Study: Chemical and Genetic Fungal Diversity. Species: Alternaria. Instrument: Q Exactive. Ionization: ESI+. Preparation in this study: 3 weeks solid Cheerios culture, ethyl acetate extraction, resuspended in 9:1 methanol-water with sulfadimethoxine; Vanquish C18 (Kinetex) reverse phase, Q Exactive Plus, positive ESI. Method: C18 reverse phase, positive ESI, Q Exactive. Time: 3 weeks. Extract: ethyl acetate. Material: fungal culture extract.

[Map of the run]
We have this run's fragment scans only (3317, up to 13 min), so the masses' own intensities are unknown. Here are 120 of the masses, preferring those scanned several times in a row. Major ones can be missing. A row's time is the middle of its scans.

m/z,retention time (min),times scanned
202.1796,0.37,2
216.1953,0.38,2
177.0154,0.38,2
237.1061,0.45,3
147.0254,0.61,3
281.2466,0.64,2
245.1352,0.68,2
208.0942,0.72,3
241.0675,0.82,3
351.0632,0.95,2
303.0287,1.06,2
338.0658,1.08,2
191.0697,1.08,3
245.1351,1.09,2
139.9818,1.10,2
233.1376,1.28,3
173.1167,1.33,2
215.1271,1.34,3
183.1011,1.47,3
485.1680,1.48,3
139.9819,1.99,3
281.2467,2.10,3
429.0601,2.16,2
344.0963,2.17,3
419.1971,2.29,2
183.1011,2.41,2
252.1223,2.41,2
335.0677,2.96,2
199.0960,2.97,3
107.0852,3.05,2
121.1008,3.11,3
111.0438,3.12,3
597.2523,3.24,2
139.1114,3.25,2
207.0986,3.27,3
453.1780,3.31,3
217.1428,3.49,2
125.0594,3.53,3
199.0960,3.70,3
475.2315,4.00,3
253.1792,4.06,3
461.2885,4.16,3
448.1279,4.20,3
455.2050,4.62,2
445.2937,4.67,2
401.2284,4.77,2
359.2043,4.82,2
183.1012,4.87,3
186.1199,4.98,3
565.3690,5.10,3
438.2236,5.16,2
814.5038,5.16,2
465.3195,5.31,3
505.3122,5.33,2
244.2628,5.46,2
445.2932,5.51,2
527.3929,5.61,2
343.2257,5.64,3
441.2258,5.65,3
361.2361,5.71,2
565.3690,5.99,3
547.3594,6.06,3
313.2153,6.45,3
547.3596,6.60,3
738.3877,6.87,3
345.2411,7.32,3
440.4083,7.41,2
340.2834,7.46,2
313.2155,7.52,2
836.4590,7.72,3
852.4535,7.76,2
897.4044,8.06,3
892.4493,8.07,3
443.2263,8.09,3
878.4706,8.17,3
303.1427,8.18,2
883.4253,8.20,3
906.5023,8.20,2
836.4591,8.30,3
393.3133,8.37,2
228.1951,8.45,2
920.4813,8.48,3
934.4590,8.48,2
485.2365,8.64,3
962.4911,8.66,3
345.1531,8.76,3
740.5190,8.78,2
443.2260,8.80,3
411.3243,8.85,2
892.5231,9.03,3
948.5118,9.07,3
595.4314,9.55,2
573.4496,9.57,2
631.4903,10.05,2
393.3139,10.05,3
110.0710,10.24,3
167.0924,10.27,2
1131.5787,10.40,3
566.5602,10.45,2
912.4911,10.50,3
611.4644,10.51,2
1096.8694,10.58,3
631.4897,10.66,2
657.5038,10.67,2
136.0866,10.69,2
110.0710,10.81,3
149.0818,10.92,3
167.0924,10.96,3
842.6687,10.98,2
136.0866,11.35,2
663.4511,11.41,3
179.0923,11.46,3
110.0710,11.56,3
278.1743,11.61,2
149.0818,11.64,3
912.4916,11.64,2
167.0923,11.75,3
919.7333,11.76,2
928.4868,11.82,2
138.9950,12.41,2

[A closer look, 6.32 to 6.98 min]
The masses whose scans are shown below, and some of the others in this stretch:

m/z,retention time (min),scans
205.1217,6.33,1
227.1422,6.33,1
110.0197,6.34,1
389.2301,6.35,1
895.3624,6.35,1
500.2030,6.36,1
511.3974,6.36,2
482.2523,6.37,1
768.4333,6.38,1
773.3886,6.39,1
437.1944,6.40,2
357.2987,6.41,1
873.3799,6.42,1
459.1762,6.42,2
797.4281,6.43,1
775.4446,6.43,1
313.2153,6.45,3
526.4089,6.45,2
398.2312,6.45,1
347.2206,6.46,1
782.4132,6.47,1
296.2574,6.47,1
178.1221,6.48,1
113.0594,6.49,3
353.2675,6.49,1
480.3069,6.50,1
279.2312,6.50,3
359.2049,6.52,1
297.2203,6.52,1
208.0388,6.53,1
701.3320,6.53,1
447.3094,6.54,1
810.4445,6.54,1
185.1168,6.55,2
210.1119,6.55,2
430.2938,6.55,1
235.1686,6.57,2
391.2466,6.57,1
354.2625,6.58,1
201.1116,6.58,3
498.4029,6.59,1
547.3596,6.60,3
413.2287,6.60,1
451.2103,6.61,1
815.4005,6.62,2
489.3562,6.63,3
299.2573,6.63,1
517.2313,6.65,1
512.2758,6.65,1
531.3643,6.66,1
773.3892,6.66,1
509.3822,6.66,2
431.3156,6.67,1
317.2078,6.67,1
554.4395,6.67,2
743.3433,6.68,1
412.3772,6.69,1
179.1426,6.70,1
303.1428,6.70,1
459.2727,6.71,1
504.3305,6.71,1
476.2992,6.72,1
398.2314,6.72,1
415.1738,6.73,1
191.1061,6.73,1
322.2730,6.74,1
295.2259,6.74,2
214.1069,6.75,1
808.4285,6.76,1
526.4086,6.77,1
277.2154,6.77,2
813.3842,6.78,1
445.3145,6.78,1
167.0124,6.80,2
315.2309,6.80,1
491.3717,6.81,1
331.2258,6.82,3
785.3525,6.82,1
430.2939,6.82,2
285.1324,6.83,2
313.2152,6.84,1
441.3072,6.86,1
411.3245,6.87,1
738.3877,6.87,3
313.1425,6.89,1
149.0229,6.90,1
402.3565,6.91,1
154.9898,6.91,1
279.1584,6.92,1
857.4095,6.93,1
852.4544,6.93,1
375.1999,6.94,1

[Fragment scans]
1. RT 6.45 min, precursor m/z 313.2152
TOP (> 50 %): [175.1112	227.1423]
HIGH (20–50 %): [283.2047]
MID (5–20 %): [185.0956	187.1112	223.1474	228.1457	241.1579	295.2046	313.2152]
The ion is C21H29O2+. Confidence 1.00.

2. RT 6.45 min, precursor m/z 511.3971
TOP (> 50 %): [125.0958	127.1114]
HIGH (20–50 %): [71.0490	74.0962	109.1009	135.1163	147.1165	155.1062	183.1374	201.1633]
Fragment formulas: 127.1114 C8H15O+, 125.0958 C8H13O+. Likely formula C30H54O6 ([M+H]+, ion C30H55O6+). Confidence 0.93.

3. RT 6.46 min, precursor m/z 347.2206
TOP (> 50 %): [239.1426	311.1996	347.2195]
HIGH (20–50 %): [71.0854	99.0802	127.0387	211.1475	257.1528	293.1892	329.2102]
Fragments: 311.1996 C21H27O2+, 211.1475 C16H19+, 99.0802 C6H11O+. Formula only (level 4): ion C21H31O4+; adduct uncertain.

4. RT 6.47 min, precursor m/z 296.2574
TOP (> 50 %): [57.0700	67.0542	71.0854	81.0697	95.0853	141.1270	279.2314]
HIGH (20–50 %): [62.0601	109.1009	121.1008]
Assigned ions: 279.2314 C18H31O2+, 141.1270 C9H17O+, 95.0853 C7H11+, 81.0697 C6H9+. N-acylethanolamine; NAE 16:2; C18H33NO2; [M+H]+. The chain is known only by its carbons and double bonds.

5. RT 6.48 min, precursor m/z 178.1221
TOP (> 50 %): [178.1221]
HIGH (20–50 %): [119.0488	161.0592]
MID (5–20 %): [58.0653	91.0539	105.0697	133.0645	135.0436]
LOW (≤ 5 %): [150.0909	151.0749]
Peaks explained: 150.0909 C9H12NO+, 133.0645 C9H9O+, 119.0488 C8H7O+, 105.0697 C8H9+, 91.0539 C7H7+, 58.0653 C3H8N+. The ion is C11H16NO+. Confidence 0.96.
Chance of each structure for C11H16NO [M]+: (2-formylphenyl)methyl-trimethylazanium, C[N+](C)(C)Cc1ccccc1C=O, p=25%; trimethyl(phenacyl)azanium, C[N+](C)(C)CC(=O)c1ccccc1, p=4%; (3-formylphenyl)methyl-trimethylazanium, C[N+](C)(C)Cc1cccc(C=O)c1, p=3%; not listed, p=68%

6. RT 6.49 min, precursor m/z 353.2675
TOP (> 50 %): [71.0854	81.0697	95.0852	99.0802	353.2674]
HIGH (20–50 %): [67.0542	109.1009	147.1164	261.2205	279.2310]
Assigned product ions: 99.0802 C6H11O+, 81.0697 C6H9+, 71.0854 C5H11+. The ion is C21H37O4+. Confidence 1.00.

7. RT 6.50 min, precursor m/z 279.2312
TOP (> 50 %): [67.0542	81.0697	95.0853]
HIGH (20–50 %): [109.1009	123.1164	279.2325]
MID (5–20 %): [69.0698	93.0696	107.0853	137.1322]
Assigned product ions: 95.0853 C7H11+, 81.0697 C6H9+. The ion is C18H31O2+. Confidence 1.00. Class: Fatty Acyls.

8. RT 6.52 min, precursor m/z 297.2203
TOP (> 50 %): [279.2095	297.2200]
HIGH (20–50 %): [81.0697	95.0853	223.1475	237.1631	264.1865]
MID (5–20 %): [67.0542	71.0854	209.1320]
Peaks explained: 279.2095 C21H27+, 223.1475 C17H19+. The ion is C21H29O+. Confidence 0.96.

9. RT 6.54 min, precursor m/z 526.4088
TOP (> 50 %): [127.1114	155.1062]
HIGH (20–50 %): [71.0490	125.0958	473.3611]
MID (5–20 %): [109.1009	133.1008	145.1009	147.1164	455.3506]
Assigned ions: 473.3611 C30H49O4+, 455.3506 C30H47O3+, 155.1062 C9H15O2+, 127.1114 C8H15O+, 125.0958 C8H13O+, 71.0490 C4H7O+. The ion is C30H56NO6+. Confidence 1.00.

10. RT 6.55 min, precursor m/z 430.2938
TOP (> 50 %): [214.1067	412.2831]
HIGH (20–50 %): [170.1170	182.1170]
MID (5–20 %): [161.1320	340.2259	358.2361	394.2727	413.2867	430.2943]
The precursor loses H2O (water) to 412.2831, H4O2 (two waters) to 394.2727. Level 2: C26H39NO4 | [M+H]+ | CCC(C)c1c(O)c(C(=O)C2C3C(C)CC(C)CC3C=CC2C2(C)OC2C)c(O)n1C

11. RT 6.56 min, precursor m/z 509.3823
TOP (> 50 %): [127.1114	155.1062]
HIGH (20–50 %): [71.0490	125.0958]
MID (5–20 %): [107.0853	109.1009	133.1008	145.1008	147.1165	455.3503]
Peaks explained: 155.1062 C9H15O2+, 127.1114 C8H15O+. Likely formula C30H52O6 ([M+H]+, ion C30H53O6+). Confidence 0.85. Class: Prenol lipids.

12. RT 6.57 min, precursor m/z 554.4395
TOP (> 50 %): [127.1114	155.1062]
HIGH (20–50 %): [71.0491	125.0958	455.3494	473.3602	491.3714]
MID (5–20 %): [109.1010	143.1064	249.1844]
Peaks explained: 155.1062 C9H15O2+, 127.1114 C8H15O+. Likely formula C32H56O6 ([M+NH4]+, ion C32H60NO6+). Confidence 0.95. Class: Prenol lipids.

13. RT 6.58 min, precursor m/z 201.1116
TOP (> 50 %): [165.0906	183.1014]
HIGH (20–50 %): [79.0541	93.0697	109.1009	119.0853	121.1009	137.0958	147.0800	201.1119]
Assigned product ions: 183.1014 C10H15O3+, 165.0906 C10H13O2+, 137.0958 C9H13O+. The ion is C10H17O4+. Confidence 1.00.

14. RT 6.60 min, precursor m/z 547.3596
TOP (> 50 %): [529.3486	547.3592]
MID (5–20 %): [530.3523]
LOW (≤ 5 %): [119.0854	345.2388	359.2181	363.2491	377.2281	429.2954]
Assigned ions: 529.3486 C30H50NaO6+, 377.2281 C20H34NaO5+, 359.2181 C20H32NaO4+, 345.2388 C20H34NaO3+. Likely formula C30H52O7 ([M+Na]+, ion C30H52NaO7+). Confidence 0.99. Class: Prenol lipids.

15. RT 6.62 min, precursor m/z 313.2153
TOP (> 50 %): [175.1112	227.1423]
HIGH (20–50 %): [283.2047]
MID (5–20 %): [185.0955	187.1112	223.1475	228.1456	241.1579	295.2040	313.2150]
Assigned ions: 295.2040 C21H27O+, 283.2047 C20H27O+, 227.1423 C16H19O+, 175.1112 C12H15O+. The ion is C21H29O2+. Confidence 1.00.

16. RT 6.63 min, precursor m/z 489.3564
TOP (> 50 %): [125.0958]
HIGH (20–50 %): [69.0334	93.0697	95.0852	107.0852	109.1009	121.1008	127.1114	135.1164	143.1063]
Peaks explained: 143.1063 C8H15O2+, 125.0958 C8H13O+, 109.1009 C8H13+, 107.0852 C8H11+. The ion is C30H49O5+. Confidence 1.00. Class: Prenol lipids.

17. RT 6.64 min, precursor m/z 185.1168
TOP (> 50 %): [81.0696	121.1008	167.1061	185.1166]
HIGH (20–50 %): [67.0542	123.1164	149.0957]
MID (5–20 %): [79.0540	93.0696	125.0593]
Peaks explained: 167.1061 C10H15O2+, 123.1164 C9H15+, 81.0696 C6H9+, 67.0542 C5H7+. Likely formula C10H16O3 ([M+H]+, ion C10H17O3+). Confidence 0.94.

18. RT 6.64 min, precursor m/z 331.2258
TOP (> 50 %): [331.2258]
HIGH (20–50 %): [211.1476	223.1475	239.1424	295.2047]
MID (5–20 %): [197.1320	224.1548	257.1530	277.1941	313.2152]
Fragment formulas: 313.2152 C21H29O2+, 295.2047 C21H27O+, 277.1941 C21H25+, 211.1476 C16H19+. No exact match. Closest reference: 1beta-Hydroxycholic acid, CC(CCC(=O)O)C1CCC2C3C(O)CC4CC(O)CC(O)C4(C)C3CC(O)C12C ([M+H-2H2O]+ 389.2686), shifted by -58.0419 (-C3H6O). That gives C21H31O3+. The scaffold is a hypothesis.

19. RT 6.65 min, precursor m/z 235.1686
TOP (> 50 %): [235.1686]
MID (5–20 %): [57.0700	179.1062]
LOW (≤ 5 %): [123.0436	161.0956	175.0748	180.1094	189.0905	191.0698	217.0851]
Neutral losses: C4H8 to 179.1062. Fragments: 179.1062 C11H15O2+, 123.0436 C7H7O2+, 57.0700 C4H9+. Likely 3,5-Ditert-butyl-4-hydroxybenzaldehyde, CC(C)(C)c1cc(C=O)cc(C(C)(C)C)c1O (C15H22O2, [M+H]+). Confidence 0.88.
Chance of each structure for C15H22O2 [M+H]+: 3,5-Ditert-butyl-4-hydroxybenzaldehyde, CC(C)(C)c1cc(C=O)cc(C(C)(C)C)c1O, p=88%; 3,5-Di-tert-butylsalicylaldehyde, CC(C)(C)c1cc(C=O)c(O)c(C(C)(C)C)c1, p=6%; not listed, p=6%

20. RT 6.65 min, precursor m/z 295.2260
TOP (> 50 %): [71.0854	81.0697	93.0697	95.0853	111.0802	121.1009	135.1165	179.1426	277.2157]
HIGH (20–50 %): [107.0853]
Assigned product ions: 277.2157 C18H29O2+, 179.1426 C12H19O+, 111.0802 C7H11O+, 81.0697 C6H9+. Likely formula C18H30O3 ([M+H]+, ion C18H31O3+). Confidence 0.89.

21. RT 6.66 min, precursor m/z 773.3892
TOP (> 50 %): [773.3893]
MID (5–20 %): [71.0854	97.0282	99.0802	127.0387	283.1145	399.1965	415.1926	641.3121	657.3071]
By mass alone: 127.0387 C6H7O3+, 99.0802 C6H11O+, 97.0282 C5H5O2+, 71.0854 C5H11+.

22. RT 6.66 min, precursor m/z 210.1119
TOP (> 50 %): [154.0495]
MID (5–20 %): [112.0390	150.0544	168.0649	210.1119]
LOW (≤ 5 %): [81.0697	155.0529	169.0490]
Fragments: 168.0649 C8H10NO3+, 154.0495 C7H8NO3+, 112.0390 C5H6NO2+. Likely formula C11H15NO3 ([M+H]+, ion C11H16NO3+). Confidence 0.88.

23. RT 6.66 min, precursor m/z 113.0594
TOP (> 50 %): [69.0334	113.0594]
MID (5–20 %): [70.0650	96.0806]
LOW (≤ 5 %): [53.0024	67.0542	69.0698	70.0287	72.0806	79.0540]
Assigned product ions: 69.0698 C5H9+, 69.0334 C4H5O+, 67.0542 C5H7+. The ion is C6H9O2+. Confidence 1.00.
Chance of each structure for C6H10O3 [M+H-H2O]+: (Hydroxyethyl)methacrylate, C=C(C)C(=O)OCCO, p=39%; not listed, p=61%

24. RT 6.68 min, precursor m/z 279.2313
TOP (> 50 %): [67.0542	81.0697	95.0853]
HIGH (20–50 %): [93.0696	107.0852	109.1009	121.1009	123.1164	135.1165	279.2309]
Peaks explained: 95.0853 C7H11+, 81.0697 C6H9+. The ion is C18H31O2+. Confidence 1.00. Class: Fatty Acyls.

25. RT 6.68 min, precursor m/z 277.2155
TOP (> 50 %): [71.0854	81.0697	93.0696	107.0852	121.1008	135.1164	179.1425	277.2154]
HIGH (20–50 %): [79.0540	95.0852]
Assigned product ions: 135.1164 C10H15+, 93.0696 C7H9+. The ion is C18H29O2+. Confidence 1.00.

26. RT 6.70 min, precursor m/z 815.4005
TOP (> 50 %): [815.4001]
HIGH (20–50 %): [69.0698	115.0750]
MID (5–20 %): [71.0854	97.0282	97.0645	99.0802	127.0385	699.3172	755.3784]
Neutral losses: C2H4O2 to 755.3784. Likely formula C38H64O17 ([M+Na]+, ion C38H64NaO17+). Another ion of the same compound would help confirm this. Confidence 0.72.

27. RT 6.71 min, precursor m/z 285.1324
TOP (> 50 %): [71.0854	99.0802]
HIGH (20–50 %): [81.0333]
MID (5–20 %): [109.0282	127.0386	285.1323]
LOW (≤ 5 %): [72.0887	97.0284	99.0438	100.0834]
Peaks explained: 99.0802 C6H11O+, 71.0854 C5H11+. Best ion formula, uncertain: C14H21O6+. Confidence 0.82.
Chance of each structure for C14H20O6 [M+H]+: CC(=O)OC1COC2C1OC1OC3(CCCCC3)OC12, p=13%; not listed, p=87%

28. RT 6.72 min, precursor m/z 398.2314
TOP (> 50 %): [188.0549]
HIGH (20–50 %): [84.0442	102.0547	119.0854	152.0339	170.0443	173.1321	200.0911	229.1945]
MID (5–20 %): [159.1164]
Assigned product ions: 229.1945 C17H25+, 173.1321 C13H17+, 170.0443 C7H8NO4+, 152.0339 C7H6NO3+, 102.0547 C4H8NO2+, 84.0442 C4H6NO+. Likely formula C24H31NO4 ([M+H]+, ion C24H32NO4+). Confidence 0.92. Class: Pyrrolines.
Chance of each structure for C24H31NO4 [M+H]+: Altercrasin E, CC=CC1C=C2C=CC3CC(C)CCC3C2(C)C(=O)C12C(=O)NC(C(C)O)C2=O, p=15%; CC=CC=CC1C=CC2CC(C)C=CC2C1(C)C(O)=C1C(=O)NC(C(C)O)C1=O (in silico), p=10%; not listed, p=75%

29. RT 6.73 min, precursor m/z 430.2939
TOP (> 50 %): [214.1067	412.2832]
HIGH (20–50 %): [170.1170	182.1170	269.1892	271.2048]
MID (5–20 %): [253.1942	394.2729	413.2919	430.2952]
Assigned ions: 412.2832 C26H38NO3+, 214.1067 C10H16NO4+. Level 3: C26H39NO4 | [M+H]+ | CCC(C)c1c(O)c(C(=O)C2C3C(C)CC(C)CC3C=CC2C2(C)OC2C)c(O)n1C or isomer

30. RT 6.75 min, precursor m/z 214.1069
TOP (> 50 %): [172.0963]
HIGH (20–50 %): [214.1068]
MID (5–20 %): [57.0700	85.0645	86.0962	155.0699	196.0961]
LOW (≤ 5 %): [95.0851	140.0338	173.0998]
Fragment formulas: 196.0961 C10H14NO3+, 172.0963 C8H14NO3+, 155.0699 C8H11O3+, 86.0962 C5H12N+, 85.0645 C5H9O+, 57.0700 C4H9+. The ion is C10H16NO4+. Possibly formed in the source. Confidence 1.00.

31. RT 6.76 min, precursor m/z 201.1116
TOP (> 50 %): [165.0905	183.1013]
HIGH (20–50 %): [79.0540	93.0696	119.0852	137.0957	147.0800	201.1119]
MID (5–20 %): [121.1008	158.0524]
Assigned ions: 183.1013 C10H15O3+, 165.0905 C10H13O2+. The ion is C10H17O4+. Confidence 1.00.

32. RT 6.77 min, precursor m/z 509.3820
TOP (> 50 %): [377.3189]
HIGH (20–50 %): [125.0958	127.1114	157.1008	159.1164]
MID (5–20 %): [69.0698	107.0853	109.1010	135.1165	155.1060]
Fragments: 377.3189 C28H41+, 159.1164 C12H15+, 157.1008 C12H13+, 125.0958 C8H13O+. Likely formula C30H52O6 ([M+H]+, ion C30H53O6+). Confidence 0.95.
Chance of each structure for C30H52O6 [M+H]+: 2alpha,3beta,12alpha,21,24(R),25-Hexahydroxylanost-8-ene, CC(C)(O)C(O)CCC(CO)C1CCC2(C)C3=C(CC(O)C12C)C1(C)CC(O)C(O)C(C)(C)C1CC3, p=18%; not listed, p=82%

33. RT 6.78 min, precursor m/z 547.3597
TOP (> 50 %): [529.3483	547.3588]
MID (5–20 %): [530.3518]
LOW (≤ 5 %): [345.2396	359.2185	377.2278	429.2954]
Neutral losses: H2O to 529.3483. Assigned product ions: 529.3483 C30H50NaO6+, 377.2278 C20H34NaO5+, 359.2185 C20H32NaO4+. Best ion formula, uncertain: C30H52NaO7+. Confidence 0.51.

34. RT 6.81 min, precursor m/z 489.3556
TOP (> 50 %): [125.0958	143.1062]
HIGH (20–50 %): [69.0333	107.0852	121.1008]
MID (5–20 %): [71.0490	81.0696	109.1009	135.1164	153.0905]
Fragment formulas: 143.1062 C8H15O2+, 125.0958 C8H13O+, 107.0852 C8H11+. The ion is C30H49O5+. Confidence 1.00. Class: Prenol lipids.

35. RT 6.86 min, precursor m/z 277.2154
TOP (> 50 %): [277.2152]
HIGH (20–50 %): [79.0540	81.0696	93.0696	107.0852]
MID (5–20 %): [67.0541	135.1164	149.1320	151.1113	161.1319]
Assigned product ions: 107.0852 C8H11+, 93.0696 C7H9+, 81.0696 C6H9+, 79.0540 C6H7+. The ion is C18H29O2+. Confidence 1.00.

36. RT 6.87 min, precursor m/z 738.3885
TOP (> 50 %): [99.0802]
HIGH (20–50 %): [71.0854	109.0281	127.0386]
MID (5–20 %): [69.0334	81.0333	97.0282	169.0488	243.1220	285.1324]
Fragment formulas: 99.0802 C6H11O+, 71.0854 C5H11+. Likely formula C34H56O16 ([M+NH4]+, ion C34H60NO16+). Confidence 0.99. Class: Saccharolipids.

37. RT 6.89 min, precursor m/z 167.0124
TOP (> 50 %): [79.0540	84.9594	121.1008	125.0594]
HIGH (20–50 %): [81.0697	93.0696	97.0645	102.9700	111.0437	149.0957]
Best ion formula, uncertain: C11H3O2+. Possibly formed in the source. Some main peaks are unassigned, so the spectrum may be mixed.

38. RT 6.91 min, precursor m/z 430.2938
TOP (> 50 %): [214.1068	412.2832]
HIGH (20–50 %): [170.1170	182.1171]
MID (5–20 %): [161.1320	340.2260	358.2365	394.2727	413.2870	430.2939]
Neutral losses: H2O (water) to 412.2832, H4O2 (two waters) to 394.2727. [M+H]+ of C26H39NO4; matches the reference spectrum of CCC(C)c1c(O)c(C(=O)C2C3C(C)CC(C)CC3C=CC2C2(C)OC2C)c(O)n1C. A positional isomer or stereoisomer could give the same spectrum.

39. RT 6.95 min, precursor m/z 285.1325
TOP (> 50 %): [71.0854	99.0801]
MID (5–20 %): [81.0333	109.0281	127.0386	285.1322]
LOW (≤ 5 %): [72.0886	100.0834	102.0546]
Peaks explained: 109.0281 C6H5O2+, 99.0801 C6H11O+, 81.0333 C5H5O+, 71.0854 C5H11+. Best ion formula, uncertain: C14H21O6+. Confidence 0.82.

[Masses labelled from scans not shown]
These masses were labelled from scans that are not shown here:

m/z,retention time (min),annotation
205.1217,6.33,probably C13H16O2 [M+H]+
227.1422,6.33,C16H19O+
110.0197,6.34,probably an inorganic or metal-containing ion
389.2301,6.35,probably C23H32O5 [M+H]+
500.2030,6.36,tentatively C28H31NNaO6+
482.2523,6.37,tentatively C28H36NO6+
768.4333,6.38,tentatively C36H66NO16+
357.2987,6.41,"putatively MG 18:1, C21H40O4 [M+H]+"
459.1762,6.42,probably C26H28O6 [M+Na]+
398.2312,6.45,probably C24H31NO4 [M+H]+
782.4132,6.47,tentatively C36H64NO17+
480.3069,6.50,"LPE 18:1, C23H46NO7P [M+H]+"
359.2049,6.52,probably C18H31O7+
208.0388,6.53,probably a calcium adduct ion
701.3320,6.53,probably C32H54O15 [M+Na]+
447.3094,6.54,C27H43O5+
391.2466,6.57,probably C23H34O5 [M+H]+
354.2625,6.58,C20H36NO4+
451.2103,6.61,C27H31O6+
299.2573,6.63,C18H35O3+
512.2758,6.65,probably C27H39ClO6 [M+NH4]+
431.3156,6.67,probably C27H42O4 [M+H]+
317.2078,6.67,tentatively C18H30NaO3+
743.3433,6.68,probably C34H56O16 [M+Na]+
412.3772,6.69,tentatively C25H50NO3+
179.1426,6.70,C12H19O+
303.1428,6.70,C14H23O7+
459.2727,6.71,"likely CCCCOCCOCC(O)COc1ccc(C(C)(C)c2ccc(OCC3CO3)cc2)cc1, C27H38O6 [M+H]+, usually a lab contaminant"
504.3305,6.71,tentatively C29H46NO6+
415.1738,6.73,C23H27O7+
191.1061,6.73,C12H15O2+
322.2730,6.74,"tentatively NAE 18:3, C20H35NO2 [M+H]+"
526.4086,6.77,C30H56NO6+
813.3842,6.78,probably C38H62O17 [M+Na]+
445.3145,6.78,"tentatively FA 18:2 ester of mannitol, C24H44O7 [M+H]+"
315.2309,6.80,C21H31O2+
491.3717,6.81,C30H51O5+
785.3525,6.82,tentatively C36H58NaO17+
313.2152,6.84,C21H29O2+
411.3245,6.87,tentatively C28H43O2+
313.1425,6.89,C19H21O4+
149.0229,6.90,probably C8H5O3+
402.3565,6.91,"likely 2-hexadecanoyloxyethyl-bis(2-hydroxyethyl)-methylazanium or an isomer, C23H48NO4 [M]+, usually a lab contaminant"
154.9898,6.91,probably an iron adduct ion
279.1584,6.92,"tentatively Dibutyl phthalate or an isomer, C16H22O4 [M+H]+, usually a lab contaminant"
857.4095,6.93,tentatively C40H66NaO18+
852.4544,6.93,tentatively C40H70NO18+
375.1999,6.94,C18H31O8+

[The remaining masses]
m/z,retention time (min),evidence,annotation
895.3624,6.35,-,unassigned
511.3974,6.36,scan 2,probably C30H54O6 [M+H]+
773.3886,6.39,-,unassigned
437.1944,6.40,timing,probably [M+H]+ of the molecule that gives 459.1762 (C26H28O6)
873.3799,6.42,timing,probably [2M+H]+ of the molecule that gives 459.1762 (C26H28O6)
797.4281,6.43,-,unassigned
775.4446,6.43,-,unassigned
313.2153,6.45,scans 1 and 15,C21H29O2+
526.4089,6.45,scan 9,C30H56NO6+
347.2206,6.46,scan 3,C21H31O4+
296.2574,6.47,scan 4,"NAE 16:2, C18H33NO2 [M+H]+"
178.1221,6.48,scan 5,C11H16NO+
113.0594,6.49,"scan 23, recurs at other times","C6H9O2+ (perhaps background, or a peak's tail)"
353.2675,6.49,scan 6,C21H37O4+
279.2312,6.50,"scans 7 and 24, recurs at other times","C18H31O2+ (perhaps background, or a peak's tail)"
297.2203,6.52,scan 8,C21H29O+
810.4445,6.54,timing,probably [M+NH4]+ of the molecule that gives 815.4005 (C38H64O17)
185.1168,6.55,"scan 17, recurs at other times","probably C10H16O3 [M+H]+ (perhaps background, or a peak's tail)"
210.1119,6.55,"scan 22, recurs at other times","probably C11H15NO3 [M+H]+ (perhaps background, or a peak's tail)"
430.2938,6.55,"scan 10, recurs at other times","putatively CCC(C)c1c(O)c(C(=O)C2C3C(C)CC(C)CC3C=CC2C2(C)OC2C)c(O)n1C, C26H39NO4 [M+H]+ (perhaps background, or a peak's tail)"
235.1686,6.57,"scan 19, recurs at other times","likely 3,5-Ditert-butyl-4-hydroxybenzaldehyde, C15H22O2 [M+H]+, usually a lab contaminant (perhaps background, or a peak's tail)"
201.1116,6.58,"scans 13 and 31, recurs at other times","C10H17O4+ (perhaps background, or a peak's tail)"
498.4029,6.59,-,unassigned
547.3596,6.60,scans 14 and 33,probably C30H52O7 [M+Na]+
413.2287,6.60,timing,probably [M+Na]+ of the molecule that gives 391.2466 (C23H34O5)
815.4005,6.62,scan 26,probably C38H64O17 [M+Na]+
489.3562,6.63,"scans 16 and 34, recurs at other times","C30H49O5+ (perhaps background, or a peak's tail)"
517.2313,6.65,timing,probably [M+Na]+ of the molecule that gives 512.2758 (C27H39ClO6)
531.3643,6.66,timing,probably [M+Na]+ of the molecule that gives 509.3822 (C30H52O6)
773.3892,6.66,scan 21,unassigned
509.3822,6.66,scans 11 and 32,probably C30H52O6 [M+H]+
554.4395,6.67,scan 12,probably C32H56O6 [M+NH4]+
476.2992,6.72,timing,"probably [M+NH4]+ of the molecule that gives 459.2727 (C27H38O6), usually a lab contaminant"
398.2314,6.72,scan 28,probably C24H31NO4 [M+H]+
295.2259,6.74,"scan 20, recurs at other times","probably C18H30O3 [M+H]+ (perhaps background, or a peak's tail)"
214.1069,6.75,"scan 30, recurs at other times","C10H16NO4+ (perhaps background, or a peak's tail)"
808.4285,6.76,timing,probably [M+NH4]+ of the molecule that gives 813.3842 (C38H62O17)
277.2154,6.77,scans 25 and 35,C18H29O2+
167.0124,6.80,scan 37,tentatively C11H3O2+ (the spectrum may be mixed)
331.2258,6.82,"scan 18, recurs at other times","C21H31O3+ (perhaps background, or a peak's tail)"
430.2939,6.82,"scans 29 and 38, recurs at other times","putatively CCC(C)c1c(O)c(C(=O)C2C3C(C)CC(C)CC3C=CC2C2(C)OC2C)c(O)n1C, C26H39NO4 [M+H]+ (perhaps background, or a peak's tail)"
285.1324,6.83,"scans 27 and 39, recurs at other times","tentatively C14H21O6+ (perhaps background, or a peak's tail)"
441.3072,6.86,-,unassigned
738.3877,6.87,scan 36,probably C34H56O16 [M+NH4]+

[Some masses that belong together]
- At 6.42 min, 3 masses probably come from one molecule, C26H28O6: 459.1762 [M+Na]+, 437.1944 [M+H]+ and 873.3799 [2M+H]+.
- At 6.57 min, 2 masses probably come from one molecule, C23H34O5: 391.2466 [M+H]+ and 413.2287 [M+Na]+.
- At 6.62 min, 2 masses probably come from one molecule, C38H64O17: 815.4005 [M+Na]+ and 810.4445 [M+NH4]+.
- At 6.65 min, 2 masses probably come from one molecule, C27H39ClO6: 512.2758 [M+NH4]+ and 517.2313 [M+Na]+.
- At 6.66 min, 2 masses probably come from one molecule, C30H52O6: 509.3822 [M+H]+ and 531.3643 [M+Na]+.
- At 6.71 min, 2 masses probably come from one molecule, likely CCCCOCCOCC(O)COc1ccc(C(C)(C)c2ccc(OCC3CO3)cc2)cc1 (C27H38O6), usually a lab contaminant: 459.2727 [M+H]+ and 476.2992 [M+NH4]+.
- At 6.78 min, 2 masses probably come from one molecule, C38H62O17: 813.3842 [M+Na]+ and 808.4285 [M+NH4]+.